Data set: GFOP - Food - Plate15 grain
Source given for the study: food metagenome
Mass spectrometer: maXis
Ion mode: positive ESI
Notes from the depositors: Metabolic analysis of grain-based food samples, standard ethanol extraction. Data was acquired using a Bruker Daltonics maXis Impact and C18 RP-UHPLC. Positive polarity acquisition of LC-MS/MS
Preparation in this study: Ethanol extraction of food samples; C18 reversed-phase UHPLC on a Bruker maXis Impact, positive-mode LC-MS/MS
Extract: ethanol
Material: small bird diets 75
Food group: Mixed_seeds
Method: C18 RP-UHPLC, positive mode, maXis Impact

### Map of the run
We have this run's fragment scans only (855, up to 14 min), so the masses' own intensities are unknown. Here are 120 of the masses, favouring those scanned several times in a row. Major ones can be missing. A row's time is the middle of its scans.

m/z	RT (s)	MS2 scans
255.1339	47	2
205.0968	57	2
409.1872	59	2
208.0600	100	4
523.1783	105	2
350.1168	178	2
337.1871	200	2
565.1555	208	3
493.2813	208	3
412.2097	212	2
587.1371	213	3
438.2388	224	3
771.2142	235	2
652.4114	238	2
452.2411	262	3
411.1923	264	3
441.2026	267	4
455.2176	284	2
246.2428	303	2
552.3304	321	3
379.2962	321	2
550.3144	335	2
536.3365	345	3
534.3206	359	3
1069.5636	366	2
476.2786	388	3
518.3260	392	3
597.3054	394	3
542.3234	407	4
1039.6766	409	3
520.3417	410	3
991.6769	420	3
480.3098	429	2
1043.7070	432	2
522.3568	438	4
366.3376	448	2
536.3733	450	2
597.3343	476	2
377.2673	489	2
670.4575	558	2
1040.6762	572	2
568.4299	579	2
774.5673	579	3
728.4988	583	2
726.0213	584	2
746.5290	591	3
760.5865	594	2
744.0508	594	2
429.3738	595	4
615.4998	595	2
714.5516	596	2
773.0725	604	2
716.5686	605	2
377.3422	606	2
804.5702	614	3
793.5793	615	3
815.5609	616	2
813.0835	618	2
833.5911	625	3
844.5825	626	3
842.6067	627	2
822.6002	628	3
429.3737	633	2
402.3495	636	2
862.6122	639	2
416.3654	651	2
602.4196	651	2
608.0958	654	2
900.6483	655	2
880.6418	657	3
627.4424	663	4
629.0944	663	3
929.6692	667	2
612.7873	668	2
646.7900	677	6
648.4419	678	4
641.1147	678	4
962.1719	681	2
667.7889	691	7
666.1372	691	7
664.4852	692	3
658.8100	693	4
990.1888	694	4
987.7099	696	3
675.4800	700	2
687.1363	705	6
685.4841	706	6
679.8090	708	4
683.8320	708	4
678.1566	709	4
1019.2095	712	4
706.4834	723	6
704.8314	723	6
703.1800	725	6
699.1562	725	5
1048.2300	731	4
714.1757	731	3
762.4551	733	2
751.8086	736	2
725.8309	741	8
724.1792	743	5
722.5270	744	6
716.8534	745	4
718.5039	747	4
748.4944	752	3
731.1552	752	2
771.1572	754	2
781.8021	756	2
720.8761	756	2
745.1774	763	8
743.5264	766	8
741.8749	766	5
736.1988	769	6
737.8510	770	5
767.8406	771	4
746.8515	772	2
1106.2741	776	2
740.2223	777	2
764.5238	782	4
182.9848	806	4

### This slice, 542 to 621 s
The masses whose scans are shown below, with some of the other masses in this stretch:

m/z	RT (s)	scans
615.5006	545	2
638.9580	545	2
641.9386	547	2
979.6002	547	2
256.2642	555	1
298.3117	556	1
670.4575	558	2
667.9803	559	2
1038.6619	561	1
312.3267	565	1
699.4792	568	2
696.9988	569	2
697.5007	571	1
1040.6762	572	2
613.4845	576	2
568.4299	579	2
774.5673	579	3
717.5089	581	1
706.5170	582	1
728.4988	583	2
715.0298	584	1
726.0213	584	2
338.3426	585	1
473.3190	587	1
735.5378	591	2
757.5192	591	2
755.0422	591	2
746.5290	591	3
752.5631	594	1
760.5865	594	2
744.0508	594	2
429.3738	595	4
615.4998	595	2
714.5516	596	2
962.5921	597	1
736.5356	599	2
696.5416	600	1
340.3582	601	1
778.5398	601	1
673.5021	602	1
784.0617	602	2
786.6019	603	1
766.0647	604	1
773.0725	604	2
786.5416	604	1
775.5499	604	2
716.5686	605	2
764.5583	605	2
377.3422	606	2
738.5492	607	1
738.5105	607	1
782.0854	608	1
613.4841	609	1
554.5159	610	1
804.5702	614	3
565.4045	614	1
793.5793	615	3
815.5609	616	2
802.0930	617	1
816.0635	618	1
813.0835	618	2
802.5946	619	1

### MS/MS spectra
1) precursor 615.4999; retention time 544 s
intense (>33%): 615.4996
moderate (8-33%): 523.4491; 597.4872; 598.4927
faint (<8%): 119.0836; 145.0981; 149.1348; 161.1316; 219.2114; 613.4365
Likely formula C39H66O5 ([M+H]+, ion C39H67O5+). Estimated probability 0.78.
Peak formulas, by exact mass:
  161.1316 C12H17+
  219.2114 C16H27+
  523.4491 C36H59O2+
  597.4872 C39H65O4+
  598.4927 C39H66O4+•
  615.4996 precursor

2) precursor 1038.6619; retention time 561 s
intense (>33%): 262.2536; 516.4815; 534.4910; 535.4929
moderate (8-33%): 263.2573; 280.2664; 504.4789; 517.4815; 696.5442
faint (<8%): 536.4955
Likely formula C52H95NO19 ([M+H]+, ion C52H96NO19+). Some main peaks are unassigned, so the spectrum may be mixed.

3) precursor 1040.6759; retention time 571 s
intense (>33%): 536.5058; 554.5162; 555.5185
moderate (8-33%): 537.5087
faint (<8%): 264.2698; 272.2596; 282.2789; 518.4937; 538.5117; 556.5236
Best ion formula, uncertain: C52H98NO19+. Some main peaks are unassigned, so the spectrum may be mixed.

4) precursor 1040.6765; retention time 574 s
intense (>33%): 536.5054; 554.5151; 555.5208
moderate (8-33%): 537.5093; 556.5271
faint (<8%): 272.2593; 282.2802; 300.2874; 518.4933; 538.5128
Best ion formula, uncertain: C52H98NO19+. Some main peaks are unassigned, so the spectrum may be mixed.

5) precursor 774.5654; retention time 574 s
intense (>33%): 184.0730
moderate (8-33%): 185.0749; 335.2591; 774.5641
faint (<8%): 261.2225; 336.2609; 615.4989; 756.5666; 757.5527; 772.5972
Likely formula C42H80NO9P ([M+H]+, ion C42H81NO9P+). Estimated probability 0.86. Class: Glycerophospholipids. This scan alone may not settle the call.
Peak formulas, by exact mass:
  184.0730 C5H15NO4P+
  261.2225 C18H29O+
  335.2591 C21H35O3+
  774.5641 precursor

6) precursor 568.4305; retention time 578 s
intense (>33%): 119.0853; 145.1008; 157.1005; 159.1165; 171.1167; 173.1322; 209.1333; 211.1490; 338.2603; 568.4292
Low-mass fragments fit 173.1322 C13H17+, 171.1167 C13H15+, 159.1165 C12H15+, 145.1008 C11H13+, 119.0853 C9H11+.

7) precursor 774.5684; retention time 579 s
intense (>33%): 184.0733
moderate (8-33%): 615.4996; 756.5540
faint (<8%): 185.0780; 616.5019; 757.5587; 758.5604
A weak lead: PC 34:2;O, C42H80NO9P, [M+H]+. Estimated probability 0.80.
Peak formulas, by exact mass:
  184.0733 C5H15NO4P+
  615.4996 C39H67O5+
  756.5540 C42H79NO8P+

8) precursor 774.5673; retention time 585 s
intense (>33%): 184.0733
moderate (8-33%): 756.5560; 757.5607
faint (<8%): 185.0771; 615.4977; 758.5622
A weak lead: PC 34:2;O, C42H80NO9P, [M+H]+. Estimated probability 0.80.
Peak formulas, by exact mass:
  184.0733 C5H15NO4P+
  756.5560 C42H79NO8P+
  757.5607 C42H80NO8P+•

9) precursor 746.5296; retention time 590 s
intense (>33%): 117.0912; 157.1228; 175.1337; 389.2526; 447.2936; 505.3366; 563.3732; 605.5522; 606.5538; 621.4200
Low-mass fragments fit 157.1228 C9H17O2+.

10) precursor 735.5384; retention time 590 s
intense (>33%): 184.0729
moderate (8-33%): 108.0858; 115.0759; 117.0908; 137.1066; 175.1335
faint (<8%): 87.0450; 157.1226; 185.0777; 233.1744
Low-mass fragments fit 115.0759 C6H11O2+, 87.0450 C4H7O2+.

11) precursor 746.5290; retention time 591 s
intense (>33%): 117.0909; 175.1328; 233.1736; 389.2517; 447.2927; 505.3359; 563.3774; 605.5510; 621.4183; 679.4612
Not annotated.

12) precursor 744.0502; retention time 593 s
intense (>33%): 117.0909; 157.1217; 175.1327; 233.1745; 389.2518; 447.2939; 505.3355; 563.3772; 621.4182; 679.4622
No annotation.

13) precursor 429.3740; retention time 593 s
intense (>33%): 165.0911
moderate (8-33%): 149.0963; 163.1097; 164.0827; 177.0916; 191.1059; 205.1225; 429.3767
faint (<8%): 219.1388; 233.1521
Likely formula C29H48O2 ([M+H]+, ion C29H49O2+). Estimated probability 0.73. Class: Prenol lipids.
Peak formulas, by exact mass:
  149.0963 C10H13O+
  164.0827 C10H12O2+•
  165.0911 C10H13O2+
  177.0916 C11H13O2+
  191.1059 C12H15O2+
  205.1225 C13H17O2+
  219.1388 C14H19O2+
  233.1521 C15H21O2+
  429.3767 precursor

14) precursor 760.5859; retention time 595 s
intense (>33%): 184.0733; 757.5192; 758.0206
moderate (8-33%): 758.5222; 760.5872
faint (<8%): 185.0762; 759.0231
PC 34:1, C42H82NO8P, [M+H]+; phosphatidylcholine by its class-specific fragments.
Peak formulas, by exact mass:
  184.0733 C5H15NO4P+
  760.5872 precursor

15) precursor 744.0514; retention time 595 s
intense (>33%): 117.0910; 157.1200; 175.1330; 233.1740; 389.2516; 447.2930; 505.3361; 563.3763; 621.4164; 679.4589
Unassigned.

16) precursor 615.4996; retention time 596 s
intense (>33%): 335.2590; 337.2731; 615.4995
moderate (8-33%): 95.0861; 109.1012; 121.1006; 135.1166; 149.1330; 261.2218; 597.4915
Composition C39H67O5+; not identified further. Estimated probability 1.00. Class: Glycerolipids.
Peak formulas, by exact mass:
  95.0861 C7H11+
  109.1012 C8H13+
  121.1006 C9H13+
  135.1166 C10H15+
  149.1330 C11H17+
  261.2218 C18H29O+
  335.2590 C21H35O3+
  337.2731 C21H37O3+
  597.4915 C39H65O4+
  615.4995 precursor

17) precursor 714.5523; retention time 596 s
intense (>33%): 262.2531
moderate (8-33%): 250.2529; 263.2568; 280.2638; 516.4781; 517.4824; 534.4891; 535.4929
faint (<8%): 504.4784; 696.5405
A weak lead: HexCer 34:2;O3, C40H75NO9, [M+H]+. Estimated probability 0.53.
Peak formulas, by exact mass:
  250.2529 C17H32N+
  262.2531 C18H32N+
  280.2638 C18H34NO+
  504.4784 C33H62NO2+
  516.4781 C34H62NO2+
  534.4891 C34H64NO3+
  696.5405 C40H74NO8+

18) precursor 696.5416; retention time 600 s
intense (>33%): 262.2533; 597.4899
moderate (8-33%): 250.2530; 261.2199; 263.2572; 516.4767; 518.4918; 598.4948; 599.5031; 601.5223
Appears at about the same time as scan 17, and together they fit one molecule, C40H75NO9, as [M+H]+ there and [M+H-H2O]+ here. Going by this scan only: A weak lead: HexCer 34:3;O2, C40H73NO8, [M+H]+. Estimated probability 0.63.
Peak formulas, by exact mass:
  250.2530 C17H32N+
  261.2199 C18H29O+
  262.2533 C18H32N+
  516.4767 C34H62NO2+
  518.4918 C34H64NO2+
  597.4899 C39H65O4+
  599.5031 C39H67O4+
  601.5223 C39H69O4+

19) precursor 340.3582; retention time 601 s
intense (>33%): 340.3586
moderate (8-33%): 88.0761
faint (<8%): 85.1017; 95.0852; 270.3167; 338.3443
Likely formula C22H45NO ([M+H]+, ion C22H46NO+). Estimated probability 0.97.
Peak formulas, by exact mass:
  85.1017 C6H13+
  88.0761 C4H10NO+
  95.0852 C7H11+
  270.3167 C18H40N+
  340.3586 precursor
Possible structures for C22H45NO [M+H]+ (probability):
  7% N-octadecylbutanamide, CCCCCCCCCCCCCCCCCCNC(=O)CCC
  4% 4-octadecylmorpholine, CCCCCCCCCCCCCCCCCCN1CCOCC1
  89% none of these

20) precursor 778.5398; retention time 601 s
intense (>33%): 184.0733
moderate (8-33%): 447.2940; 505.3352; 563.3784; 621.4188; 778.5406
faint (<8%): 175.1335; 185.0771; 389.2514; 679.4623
PC 36:6, C44H76NO8P, [M+H]+; phosphatidylcholine by its class-specific fragments.
Peak formulas, by exact mass:
  175.1335 C9H19O3+
  184.0733 C5H15NO4P+
  778.5406 precursor

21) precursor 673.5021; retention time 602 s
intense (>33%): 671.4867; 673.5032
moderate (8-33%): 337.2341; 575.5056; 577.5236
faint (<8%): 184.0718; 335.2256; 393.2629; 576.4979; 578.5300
Best ion formula, uncertain: C39H70NaO7+.

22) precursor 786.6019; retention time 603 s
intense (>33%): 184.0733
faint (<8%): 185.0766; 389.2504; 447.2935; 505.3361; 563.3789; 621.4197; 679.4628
phosphatidylcholine; PC 36:2; C44H84NO8P; [M+H]+.
Peak formulas, by exact mass:
  184.0733 C5H15NO4P+

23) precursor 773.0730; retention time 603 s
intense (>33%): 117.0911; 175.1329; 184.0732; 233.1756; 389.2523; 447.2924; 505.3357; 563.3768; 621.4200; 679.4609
Not annotated.

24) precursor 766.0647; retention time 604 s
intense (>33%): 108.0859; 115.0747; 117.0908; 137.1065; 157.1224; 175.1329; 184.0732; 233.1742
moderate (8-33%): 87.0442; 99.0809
Low-mass fragments fit 99.0809 C6H11O+, 87.0442 C4H7O2+.

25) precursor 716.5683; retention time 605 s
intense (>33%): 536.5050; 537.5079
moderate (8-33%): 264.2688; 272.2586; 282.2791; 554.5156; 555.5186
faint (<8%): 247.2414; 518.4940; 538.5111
Likely formula C40H77NO9 ([M+H]+, ion C40H78NO9+). Estimated probability 0.99. Class: Sphingolipids.
Peak formulas, by exact mass:
  247.2414 C18H31+
  264.2688 C18H34N+
  272.2586 C16H34NO2+
  282.2791 C18H36NO+
  518.4940 C34H64NO2+
  536.5050 C34H66NO3+
  554.5156 C34H68NO4+

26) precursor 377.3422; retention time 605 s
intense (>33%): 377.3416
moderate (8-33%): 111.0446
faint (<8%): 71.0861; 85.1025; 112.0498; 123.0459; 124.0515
Likely 5-Nonadecylresorcinol, CCCCCCCCCCCCCCCCCCCc1cc(O)cc(O)c1 or a close isomer (C25H44O2, [M+H]+). Estimated probability 0.75. Class: Phenols.
Peak formulas, by exact mass:
  71.0861 C5H11+
  111.0446 C6H7O2+
  124.0515 C7H8O2+•
  377.3416 precursor

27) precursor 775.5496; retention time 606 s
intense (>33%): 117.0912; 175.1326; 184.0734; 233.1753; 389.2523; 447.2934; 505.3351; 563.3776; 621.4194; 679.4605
Unknown.

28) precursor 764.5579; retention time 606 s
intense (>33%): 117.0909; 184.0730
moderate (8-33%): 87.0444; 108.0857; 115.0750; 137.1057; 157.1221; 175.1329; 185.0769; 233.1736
ether phosphatidylcholine; PC O-36:6; C44H78NO7P; [M+H]+.
Peak formulas, by exact mass:
  87.0444 C4H7O2+
  115.0750 C6H11O2+
  117.0909 C6H13O2+
  157.1221 C9H17O2+
  175.1329 C9H19O3+
  184.0730 C5H15NO4P+
  233.1736 C12H25O4+

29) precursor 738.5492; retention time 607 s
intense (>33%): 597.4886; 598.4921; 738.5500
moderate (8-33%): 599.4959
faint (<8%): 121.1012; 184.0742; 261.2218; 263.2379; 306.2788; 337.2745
Elutes with scan 25, and together they fit one molecule, C40H77NO9, as [M+H]+ there and [M+Na]+ here. Without that clue: Tentative formulas, best first: C42H77NO7P+ 0.23.

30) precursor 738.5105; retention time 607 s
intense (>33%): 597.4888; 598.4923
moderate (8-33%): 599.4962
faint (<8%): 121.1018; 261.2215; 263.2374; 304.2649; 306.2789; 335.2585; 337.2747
phosphatidylethanolamine; PE 36:5; C41H72NO8P; [M+H]+.
Peak formulas, by exact mass:
  263.2374 C18H31O+
  597.4888 C39H65O4+

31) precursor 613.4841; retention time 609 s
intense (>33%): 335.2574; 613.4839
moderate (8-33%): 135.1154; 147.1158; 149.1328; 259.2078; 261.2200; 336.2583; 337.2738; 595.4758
Likely formula C39H64O5 ([M+H]+, ion C39H65O5+). Estimated probability 0.95. Class: Glycerolipids.
Peak formulas, by exact mass:
  147.1158 C11H15+
  149.1328 C11H17+
  261.2200 C18H29O+
  335.2574 C21H35O3+
  337.2738 C21H37O3+
  595.4758 C39H63O4+
  613.4839 precursor

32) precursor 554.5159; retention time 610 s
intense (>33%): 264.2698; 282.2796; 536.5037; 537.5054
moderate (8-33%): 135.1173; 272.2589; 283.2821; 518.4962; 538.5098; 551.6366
Likely formula C34H67NO4 ([M+H]+, ion C34H68NO4+). Estimated probability 0.99. Class: Sphingolipids.
Peak formulas, by exact mass:
  135.1173 C10H15+
  264.2698 C18H34N+
  272.2589 C16H34NO2+
  282.2796 C18H36NO+
  518.4962 C34H64NO2+
  536.5037 C34H66NO3+

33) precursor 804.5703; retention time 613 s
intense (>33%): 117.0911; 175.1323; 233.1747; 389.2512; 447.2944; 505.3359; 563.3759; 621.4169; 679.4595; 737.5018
No annotation.

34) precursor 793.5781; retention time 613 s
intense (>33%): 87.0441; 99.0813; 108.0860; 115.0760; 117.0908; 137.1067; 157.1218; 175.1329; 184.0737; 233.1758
Low-mass fragments fit 115.0760 C6H11O2+, 99.0813 C6H11O+, 87.0441 C4H7O2+.

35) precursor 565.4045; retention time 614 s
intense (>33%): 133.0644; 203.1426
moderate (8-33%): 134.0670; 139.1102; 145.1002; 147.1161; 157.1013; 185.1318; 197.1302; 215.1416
Level 3: C40H52O2 | [M+H]+ | Canthaxanthin (Euglenanone) or isomer | CC(C=CC=C(C)C=CC1=C(C)C(=O)CCC1(C)C)=CC=CC=C(C)C=CC=C(C)C=CC1=C(C)C(=O)CCC1(C)C. Class: Lipids and lipid-like molecules > Prenol lipids.
Peak formulas, by exact mass:
  133.0644 C9H9O+
  145.1002 C11H13+
  147.1161 C11H15+
  157.1013 C12H13+
  185.1318 C14H17+
  203.1426 C14H19O+
  215.1416 C15H19O+

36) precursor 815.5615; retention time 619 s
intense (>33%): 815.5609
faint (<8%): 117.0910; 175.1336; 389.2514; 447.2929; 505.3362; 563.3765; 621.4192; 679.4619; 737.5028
Not annotated.

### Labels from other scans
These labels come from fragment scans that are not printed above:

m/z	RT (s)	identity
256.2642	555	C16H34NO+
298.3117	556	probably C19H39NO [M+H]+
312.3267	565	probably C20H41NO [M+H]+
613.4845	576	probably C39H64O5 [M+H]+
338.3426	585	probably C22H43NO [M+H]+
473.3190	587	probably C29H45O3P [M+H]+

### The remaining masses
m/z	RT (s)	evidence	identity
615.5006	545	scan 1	probably C39H66O5 [M+H]+
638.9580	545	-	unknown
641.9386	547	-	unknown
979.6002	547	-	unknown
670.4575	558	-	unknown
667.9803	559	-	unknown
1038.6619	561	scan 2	probably C52H95NO19 [M+H]+ (the spectrum may be mixed)
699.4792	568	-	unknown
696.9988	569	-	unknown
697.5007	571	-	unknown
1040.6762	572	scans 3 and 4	tentatively C52H98NO19+ (the spectrum may be mixed)
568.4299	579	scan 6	unknown
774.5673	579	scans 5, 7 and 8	tentatively PC 34:2;O, C42H80NO9P [M+H]+
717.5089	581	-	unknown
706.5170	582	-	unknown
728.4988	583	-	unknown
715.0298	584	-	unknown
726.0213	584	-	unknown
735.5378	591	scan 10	unknown
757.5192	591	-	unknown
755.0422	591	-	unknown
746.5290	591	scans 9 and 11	unknown
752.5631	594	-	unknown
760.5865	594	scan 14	PC 34:1, C42H82NO8P [M+H]+
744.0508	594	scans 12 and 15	unknown
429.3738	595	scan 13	probably C29H48O2 [M+H]+
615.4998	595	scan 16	C39H67O5+
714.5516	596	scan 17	tentatively HexCer 34:2;O3, C40H75NO9 [M+H]+
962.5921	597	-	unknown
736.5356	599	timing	probably [M+Na]+ of the molecule that gives 714.5516 (tentatively HexCer 34:2;O3)
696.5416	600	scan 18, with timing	tentatively HexCer 34:3;O2, C40H73NO8 [M+H]+, though it may just be [M+H-H2O]+ of the molecule that gives 714.5516 (tentatively HexCer 34:2;O3)
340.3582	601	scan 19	probably C22H45NO [M+H]+
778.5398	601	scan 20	PC 36:6, C44H76NO8P [M+H]+
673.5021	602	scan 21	tentatively C39H70NaO7+
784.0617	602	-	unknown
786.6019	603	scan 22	PC 36:2, C44H84NO8P [M+H]+
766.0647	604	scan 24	unknown
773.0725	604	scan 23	unknown
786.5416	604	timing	probably [M+Na]+ of the molecule that gives 764.5583 (PC O-36:6)
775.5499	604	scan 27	unknown
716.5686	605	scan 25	probably C40H77NO9 [M+H]+
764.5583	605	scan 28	PC O-36:6, C44H78NO7P [M+H]+
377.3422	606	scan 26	likely 5-Nonadecylresorcinol or an isomer, C25H44O2 [M+H]+
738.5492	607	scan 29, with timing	probably [M+Na]+ of the molecule that gives 716.5686 (C40H77NO9)
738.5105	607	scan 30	PE 36:5, C41H72NO8P [M+H]+
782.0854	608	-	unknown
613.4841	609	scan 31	probably C39H64O5 [M+H]+
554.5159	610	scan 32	probably C34H67NO4 [M+H]+
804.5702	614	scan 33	unknown
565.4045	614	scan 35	tentatively Canthaxanthin (Euglenanone) or an isomer, C40H52O2 [M+H]+
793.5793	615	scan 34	unknown
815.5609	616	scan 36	unknown
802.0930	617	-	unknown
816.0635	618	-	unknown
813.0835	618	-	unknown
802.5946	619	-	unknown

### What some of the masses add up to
- At 596 s, 2 masses probably come from one molecule, tentatively HexCer 34:2;O3 (C40H75NO9): 714.5516 [M+H]+ and 736.5356 [M+Na]+.
- At 605 s, 2 masses probably come from one molecule, C40H77NO9: 716.5686 [M+H]+ and 738.5492 [M+Na]+.
- At 605 s, 2 masses probably come from one molecule, PC O-36:6 (C44H78NO7P): 764.5583 [M+H]+ and 786.5416 [M+Na]+.